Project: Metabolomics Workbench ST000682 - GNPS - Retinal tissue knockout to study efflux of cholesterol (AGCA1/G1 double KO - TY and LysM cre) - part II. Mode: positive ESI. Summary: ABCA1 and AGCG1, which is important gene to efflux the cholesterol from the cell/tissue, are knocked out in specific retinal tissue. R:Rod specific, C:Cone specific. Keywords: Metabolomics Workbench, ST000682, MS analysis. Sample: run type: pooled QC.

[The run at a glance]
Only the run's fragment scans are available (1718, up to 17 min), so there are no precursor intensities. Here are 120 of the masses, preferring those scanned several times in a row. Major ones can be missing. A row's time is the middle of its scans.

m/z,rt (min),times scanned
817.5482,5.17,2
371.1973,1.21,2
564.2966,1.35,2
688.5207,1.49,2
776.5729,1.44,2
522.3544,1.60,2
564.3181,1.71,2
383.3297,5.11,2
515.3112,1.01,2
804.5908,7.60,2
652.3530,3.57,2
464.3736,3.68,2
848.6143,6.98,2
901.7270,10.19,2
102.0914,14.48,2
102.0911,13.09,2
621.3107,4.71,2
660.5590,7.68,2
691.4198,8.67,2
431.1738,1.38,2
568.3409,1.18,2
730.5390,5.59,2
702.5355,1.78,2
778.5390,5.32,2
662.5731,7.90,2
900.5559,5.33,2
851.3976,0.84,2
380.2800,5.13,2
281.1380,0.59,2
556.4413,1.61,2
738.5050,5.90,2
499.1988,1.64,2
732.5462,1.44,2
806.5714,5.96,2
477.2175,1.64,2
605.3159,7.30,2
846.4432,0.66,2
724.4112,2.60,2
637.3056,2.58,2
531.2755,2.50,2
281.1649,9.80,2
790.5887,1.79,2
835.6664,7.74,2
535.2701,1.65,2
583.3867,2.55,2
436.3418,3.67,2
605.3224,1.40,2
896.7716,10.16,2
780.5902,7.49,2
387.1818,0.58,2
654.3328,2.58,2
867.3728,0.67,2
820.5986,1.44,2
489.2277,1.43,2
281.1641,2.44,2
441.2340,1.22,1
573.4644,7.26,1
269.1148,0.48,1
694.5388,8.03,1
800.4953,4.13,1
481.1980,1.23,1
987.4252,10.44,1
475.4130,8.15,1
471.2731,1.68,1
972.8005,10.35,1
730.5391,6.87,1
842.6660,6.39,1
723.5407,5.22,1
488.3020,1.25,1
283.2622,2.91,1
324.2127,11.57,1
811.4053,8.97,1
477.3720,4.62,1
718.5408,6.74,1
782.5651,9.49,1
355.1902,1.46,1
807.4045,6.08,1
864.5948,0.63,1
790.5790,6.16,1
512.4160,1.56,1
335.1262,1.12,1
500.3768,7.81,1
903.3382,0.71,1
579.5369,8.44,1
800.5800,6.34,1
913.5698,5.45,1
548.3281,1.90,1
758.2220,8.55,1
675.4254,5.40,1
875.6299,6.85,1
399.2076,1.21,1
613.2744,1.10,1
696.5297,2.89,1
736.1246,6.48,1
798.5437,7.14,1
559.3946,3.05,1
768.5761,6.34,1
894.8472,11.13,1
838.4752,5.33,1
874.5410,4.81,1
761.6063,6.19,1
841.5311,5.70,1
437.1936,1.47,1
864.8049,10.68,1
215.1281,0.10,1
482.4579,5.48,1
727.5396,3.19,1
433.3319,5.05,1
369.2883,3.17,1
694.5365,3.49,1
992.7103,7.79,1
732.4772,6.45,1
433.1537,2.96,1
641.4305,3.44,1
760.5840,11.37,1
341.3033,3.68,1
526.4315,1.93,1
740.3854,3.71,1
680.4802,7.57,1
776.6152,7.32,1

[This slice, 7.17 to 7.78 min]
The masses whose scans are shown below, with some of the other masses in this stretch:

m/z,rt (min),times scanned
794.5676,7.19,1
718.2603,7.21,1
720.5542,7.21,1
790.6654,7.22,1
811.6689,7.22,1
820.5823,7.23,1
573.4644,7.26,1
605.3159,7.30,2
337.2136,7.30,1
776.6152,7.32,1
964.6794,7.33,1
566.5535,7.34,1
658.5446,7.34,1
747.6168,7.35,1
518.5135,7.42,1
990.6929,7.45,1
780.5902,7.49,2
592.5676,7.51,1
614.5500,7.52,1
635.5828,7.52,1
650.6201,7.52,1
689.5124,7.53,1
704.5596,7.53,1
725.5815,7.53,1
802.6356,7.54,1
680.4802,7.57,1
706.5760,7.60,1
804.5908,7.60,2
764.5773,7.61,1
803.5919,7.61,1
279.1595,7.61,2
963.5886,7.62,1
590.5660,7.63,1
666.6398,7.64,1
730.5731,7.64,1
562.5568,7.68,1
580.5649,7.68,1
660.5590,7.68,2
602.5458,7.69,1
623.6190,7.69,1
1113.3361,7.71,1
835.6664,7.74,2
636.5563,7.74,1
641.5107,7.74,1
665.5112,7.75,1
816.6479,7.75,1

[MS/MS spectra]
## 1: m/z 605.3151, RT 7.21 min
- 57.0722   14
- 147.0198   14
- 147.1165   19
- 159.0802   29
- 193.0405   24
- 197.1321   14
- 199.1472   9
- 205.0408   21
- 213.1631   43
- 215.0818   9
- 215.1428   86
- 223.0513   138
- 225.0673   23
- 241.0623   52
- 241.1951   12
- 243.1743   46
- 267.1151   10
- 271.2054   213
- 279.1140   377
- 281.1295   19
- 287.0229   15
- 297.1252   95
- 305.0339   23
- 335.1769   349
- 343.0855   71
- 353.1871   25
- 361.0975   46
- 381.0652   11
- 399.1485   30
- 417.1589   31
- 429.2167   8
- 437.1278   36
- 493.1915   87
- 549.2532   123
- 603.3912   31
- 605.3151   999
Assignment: Tentative: Bis (2,4-di-tert-butylphenyl) pentaerythritol diphosphite (C33H50O6P2, [M+H]+), CC(C)(C)c1ccc(OP2OCC3(CO2)COP(Oc2ccc(C(C)(C)C)cc2C(C)(C)C)OC3)c(C(C)(C)C)c1, or a close isomer.
Assigned peaks:
- 159.0802 = C11H11O+
- 213.1631 = C16H21+
- 215.1428 = C15H19O+
- 223.0513 = C11H12O3P+
- 243.1743 = C17H23O+
- 271.2054 = C19H27O+
- 279.1140 = C15H20O3P+
- 335.1769 = C19H28O3P+
- 605.3151 = precursor

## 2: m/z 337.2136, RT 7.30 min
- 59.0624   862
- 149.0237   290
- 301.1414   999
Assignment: Reads as metal adduct ion. Confidence 0.54.

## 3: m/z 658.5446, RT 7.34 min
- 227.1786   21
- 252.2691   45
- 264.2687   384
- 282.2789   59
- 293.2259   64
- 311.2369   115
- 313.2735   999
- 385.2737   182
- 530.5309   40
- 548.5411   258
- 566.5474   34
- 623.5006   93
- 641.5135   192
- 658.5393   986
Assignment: Ion formula C41H72NO5+; adduct and structure open. Confidence 1.00. Class: Glycerolipids.
Assigned peaks:
- 252.2691 = C17H34N+
- 264.2687 = C18H34N+
- 282.2789 = C18H36NO+
- 293.2259 = C22H29+
- 311.2369 = C22H31O+
- 313.2735 = C19H37O3+
- 385.2737 = C25H37O3+
- 623.5006 = C41H67O4+ loss of H2O + NH3
- 641.5135 = C41H69O5+ loss of NH3
- 658.5393 = precursor

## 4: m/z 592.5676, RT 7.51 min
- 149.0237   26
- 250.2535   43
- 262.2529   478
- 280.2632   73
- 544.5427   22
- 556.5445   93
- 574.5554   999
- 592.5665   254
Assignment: Ion formula C38H74NO3+; adduct and structure open. Confidence 1.00.
Assigned peaks:
- 250.2535 = C17H32N+
- 262.2529 = C18H32N+
- 280.2632 = C18H34NO+
- 556.5445 = C38H70NO+ loss of 2 H2O
- 574.5554 = C38H72NO2+ loss of H2O
- 592.5665 = precursor

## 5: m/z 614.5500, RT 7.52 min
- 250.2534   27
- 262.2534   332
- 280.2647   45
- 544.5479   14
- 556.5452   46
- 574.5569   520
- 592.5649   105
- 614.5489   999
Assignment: Likely formula C38H73NO3 ([M+Na]+, ion C38H73NNaO3+). Confidence 0.95.
Assigned peaks:
- 250.2534 = C17H32N+
- 262.2534 = C18H32N+
- 280.2647 = C18H34NO+
- 614.5489 = precursor

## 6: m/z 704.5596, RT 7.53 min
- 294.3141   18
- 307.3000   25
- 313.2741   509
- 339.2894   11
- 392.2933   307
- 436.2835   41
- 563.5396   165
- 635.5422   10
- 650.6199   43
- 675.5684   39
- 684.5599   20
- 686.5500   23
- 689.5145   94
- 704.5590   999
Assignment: Ion formula C39H79NO7P+; adduct and structure open. Confidence 1.00. Class: Glycerophospholipids.
Assigned peaks:
- 307.3000 = C21H39O+
- 313.2741 = C19H37O3+
- 392.2933 = C20H43NO4P+
- 436.2835 = C21H43NO6P+
- 563.5396 = C37H71O3+ loss of C2H8NO4P
- 686.5500 = C39H77NO6P+ loss of H2O
- 704.5590 = precursor

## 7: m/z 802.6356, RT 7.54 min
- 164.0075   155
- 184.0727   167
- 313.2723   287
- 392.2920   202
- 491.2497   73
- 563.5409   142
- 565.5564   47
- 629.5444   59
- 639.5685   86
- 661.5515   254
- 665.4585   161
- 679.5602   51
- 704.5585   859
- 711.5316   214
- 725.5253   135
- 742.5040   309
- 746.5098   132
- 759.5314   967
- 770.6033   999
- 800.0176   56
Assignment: Tentatively the lipid PC 37:1 (C45H88NO8P, [M+H]+). Confidence 0.51.
Assigned peaks:
- 184.0727 = C5H15NO4P+
- 313.2723 = C19H37O3+
- 563.5409 = C37H71O3+
- 565.5564 = C37H73O3+
- 639.5685 = C43H75O3+
- 661.5515 = C38H78O6P+ loss of C7H11NO2
- 679.5602 = C38H80O7P+ loss of C7H9NO
- 704.5585 = C39H79NO7P+ loss of C6H10O
- 770.6033 = C44H85NO7P+ loss of CH4O

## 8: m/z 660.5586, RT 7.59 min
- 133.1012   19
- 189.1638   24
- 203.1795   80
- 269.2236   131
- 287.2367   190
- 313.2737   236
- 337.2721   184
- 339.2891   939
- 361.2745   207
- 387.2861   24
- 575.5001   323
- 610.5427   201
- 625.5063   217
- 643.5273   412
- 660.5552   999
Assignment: Ion formula C41H74NO5+; adduct and structure open. Confidence 1.00. Class: Glycerolipids.
Assigned peaks:
- 203.1795 = C15H23+
- 287.2367 = C20H31O+
- 313.2737 = C19H37O3+
- 337.2721 = C21H37O3+
- 339.2891 = C21H39O3+
- 361.2745 = C23H37O3+
- 575.5001 = C37H67O4+ loss of C4H7NO
- 610.5427 = C37H72NO5+ loss of C4H2
- 643.5273 = C41H71O5+ loss of NH3
- 660.5552 = precursor

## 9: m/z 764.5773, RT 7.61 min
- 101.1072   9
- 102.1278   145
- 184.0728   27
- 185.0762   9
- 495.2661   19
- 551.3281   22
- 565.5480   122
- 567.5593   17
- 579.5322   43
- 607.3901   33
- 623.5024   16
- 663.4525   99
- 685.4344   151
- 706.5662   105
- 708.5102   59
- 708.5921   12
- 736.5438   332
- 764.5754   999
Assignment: Neutral losses: C2H4 to 736.5438, C4H8 to 708.5102. Small ions: 102.1278 C6H16N+.

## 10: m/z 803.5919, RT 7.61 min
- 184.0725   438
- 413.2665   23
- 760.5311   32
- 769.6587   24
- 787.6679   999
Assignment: Tentative composition C43H84N2O9P+. Much of the strong signal is not assigned to this ion.

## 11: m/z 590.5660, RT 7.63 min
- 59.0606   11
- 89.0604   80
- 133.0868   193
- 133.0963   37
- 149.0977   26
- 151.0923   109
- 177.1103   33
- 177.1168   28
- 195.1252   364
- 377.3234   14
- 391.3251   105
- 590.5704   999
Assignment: Small ions: 133.0963 C5H13N2O2+, 133.0868 C6H13O3+, 89.0604 C4H9O2+. Commonly read as 133.0868 (polyethylene glycol unit), 89.0604 (polyethylene glycol unit), though other structures fit.

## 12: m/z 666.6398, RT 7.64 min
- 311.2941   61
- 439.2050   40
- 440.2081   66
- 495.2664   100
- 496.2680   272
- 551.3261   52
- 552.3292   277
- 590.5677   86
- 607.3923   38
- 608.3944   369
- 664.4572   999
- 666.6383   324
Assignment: Tentative composition C42H84NO4+. Much of the strong signal is not assigned to this ion.

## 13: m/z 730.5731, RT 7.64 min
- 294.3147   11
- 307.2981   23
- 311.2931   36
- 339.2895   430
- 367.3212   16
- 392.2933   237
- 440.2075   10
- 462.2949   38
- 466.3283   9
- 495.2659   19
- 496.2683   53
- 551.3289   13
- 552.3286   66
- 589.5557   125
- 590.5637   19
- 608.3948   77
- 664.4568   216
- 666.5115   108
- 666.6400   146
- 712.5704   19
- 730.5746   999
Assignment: Likely formula C41H80NO7P ([M+H]+, ion C41H81NO7P+). Confidence 0.97. Class: Glycerophospholipids.
Assigned peaks:
- 307.2981 = C21H39O+
- 311.2931 = C20H39O2+
- 339.2895 = C21H39O3+
- 462.2949 = C23H45NO6P+
- 589.5557 = C39H73O3+ loss of C2H8NO4P
- 590.5637 = C35H77NO3P+ loss of C6H4O4
- 730.5746 = precursor

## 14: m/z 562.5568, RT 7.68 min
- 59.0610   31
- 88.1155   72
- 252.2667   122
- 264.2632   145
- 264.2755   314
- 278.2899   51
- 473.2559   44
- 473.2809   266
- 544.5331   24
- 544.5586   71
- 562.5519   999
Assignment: Tentative composition C37H72NO2+.

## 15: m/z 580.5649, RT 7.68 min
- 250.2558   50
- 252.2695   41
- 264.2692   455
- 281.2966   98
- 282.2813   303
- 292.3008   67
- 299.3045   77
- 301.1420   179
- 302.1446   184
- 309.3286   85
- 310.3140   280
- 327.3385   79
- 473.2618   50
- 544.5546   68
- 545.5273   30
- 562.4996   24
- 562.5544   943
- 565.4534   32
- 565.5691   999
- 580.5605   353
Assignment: ceramide; Cer 18:1;O2/19:0; C37H73NO3; [M+H]+.
Assigned peaks:
- 252.2695 = C17H34N+
- 264.2692 = C18H34N+
- 292.3008 = C20H38N+
- 562.5544 = C37H72NO2+ loss of H2O
- 580.5605 = precursor

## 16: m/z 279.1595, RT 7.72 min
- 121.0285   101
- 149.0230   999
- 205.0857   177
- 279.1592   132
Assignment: Likely formula C16H22O4 ([M+H]+, ion C16H23O4+). Confidence 0.97. Class: Benzene and substituted derivatives.
Chance of each structure for C16H22O4 [M+H]+:
- Octyl hydrogen phthalate, CCCCCCCCOC(=O)c1ccccc1C(=O)O 49%
- Dibutyl phthalate, CCCCOC(=O)c1ccccc1C(=O)OCCCC 10%
- Diisobutyl phthalate, CC(C)COC(=O)c1ccccc1C(=O)OCC(C)C 3%
- something else 38%
Assigned peaks:
- 121.0285 = C7H5O2+ loss of C9H18O2
- 149.0230 = C8H5O3+ loss of C8H18O
- 205.0857 = C12H13O3+ loss of C4H10O
- 279.1592 = precursor

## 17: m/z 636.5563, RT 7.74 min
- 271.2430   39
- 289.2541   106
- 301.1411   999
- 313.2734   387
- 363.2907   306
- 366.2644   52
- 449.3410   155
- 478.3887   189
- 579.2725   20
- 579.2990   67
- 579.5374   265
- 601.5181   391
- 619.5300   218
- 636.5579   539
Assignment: Level 3: DG 16:0_20:3 | C39H70O5 | [M+NH4]+.
Assigned peaks:
- 289.2541 = C20H33O+
- 313.2734 = C19H37O3+
- 363.2907 = C23H39O3+
- 366.2644 = C21H36NO4+
- 478.3887 = C29H52NO4+ loss of C10H22O
- 579.5374 = C37H71O4+ loss of C2H3NO
- 601.5181 = C39H69O4+ loss of H2O + NH3
- 619.5300 = C39H71O5+ loss of NH3
- 636.5579 = precursor

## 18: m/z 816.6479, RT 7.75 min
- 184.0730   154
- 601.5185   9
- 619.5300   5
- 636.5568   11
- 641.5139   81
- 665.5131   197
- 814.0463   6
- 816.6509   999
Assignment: [M+H]+ of PC 38:1, C46H90NO8P (rule-based lipid annotation).
Assigned peaks:
- 184.0730 = C5H15NO4P+
- 636.5568 = C39H74NO5+ loss of C7H17O3P
- 665.5131 = C36H74O8P+ loss of C10H17N
- 816.6509 = precursor

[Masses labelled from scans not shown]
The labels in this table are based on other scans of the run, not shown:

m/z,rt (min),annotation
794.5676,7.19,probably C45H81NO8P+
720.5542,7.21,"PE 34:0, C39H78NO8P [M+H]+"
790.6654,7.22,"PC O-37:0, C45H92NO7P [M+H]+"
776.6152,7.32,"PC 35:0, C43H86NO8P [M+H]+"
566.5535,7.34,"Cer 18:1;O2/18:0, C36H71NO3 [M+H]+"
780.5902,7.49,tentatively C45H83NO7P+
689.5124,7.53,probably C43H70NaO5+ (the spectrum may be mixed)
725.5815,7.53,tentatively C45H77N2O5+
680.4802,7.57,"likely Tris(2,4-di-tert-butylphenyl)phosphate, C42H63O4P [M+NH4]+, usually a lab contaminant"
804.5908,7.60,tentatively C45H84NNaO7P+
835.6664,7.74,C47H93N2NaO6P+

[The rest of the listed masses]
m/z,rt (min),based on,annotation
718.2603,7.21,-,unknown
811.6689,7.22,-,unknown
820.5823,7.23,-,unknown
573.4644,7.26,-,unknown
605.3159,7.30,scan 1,"tentatively Bis (2,4-di-tert-butylphenyl) pentaerythritol diphosphite or an isomer, C33H50O6P2 [M+H]+, usually a lab contaminant"
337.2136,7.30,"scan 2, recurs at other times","probably a metal adduct ion (perhaps background, or a peak's tail)"
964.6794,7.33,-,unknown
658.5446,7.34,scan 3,C41H72NO5+
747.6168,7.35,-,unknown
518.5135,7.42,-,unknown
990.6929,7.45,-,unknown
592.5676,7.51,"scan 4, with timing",probably [M+H]+ of the molecule that gives 614.5500 (C38H73NO3)
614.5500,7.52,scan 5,probably C38H73NO3 [M+Na]+
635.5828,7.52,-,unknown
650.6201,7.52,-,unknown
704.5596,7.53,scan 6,C39H79NO7P+
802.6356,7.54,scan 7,"tentatively PC 37:1, C45H88NO8P [M+H]+"
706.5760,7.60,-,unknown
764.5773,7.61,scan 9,unknown
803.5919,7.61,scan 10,tentatively C43H84N2O9P+ (the spectrum may be mixed)
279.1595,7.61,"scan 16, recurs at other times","probably C16H22O4 [M+H]+ (perhaps background, or a peak's tail)"
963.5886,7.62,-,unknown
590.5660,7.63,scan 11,unknown
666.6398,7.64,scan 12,tentatively C42H84NO4+ (the spectrum may be mixed)
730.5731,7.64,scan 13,probably C41H80NO7P [M+H]+
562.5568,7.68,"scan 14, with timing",probably [M+H-H2O]+ of the molecule that gives 580.5649 (Cer 18:1;O2/19:0)
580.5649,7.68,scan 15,"Cer 18:1;O2/19:0, C37H73NO3 [M+H]+"
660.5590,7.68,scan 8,C41H74NO5+
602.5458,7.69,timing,probably [M+Na]+ of the molecule that gives 580.5649 (Cer 18:1;O2/19:0)
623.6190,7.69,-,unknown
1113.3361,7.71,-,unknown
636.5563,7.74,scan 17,"DG 16:0_20:3, C39H70O5 [M+NH4]+"
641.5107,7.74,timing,probably [M+Na]+ of the molecule that gives 636.5563 (DG 16:0_20:3)
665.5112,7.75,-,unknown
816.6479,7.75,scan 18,"PC 38:1, C46H90NO8P [M+H]+"

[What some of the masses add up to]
- At 7.52 min, 2 masses probably come from one molecule, C38H73NO3: 614.5500 [M+Na]+ and 592.5676 [M+H]+.
- At 7.68 min, 3 masses probably come from one molecule, Cer 18:1;O2/19:0 (C37H73NO3): 580.5649 [M+H]+, 602.5458 [M+Na]+ and 562.5568 [M+H-H2O]+.
- At 7.74 min, 2 masses probably come from one molecule, DG 16:0_20:3 (C39H70O5): 636.5563 [M+NH4]+ and 641.5107 [M+Na]+.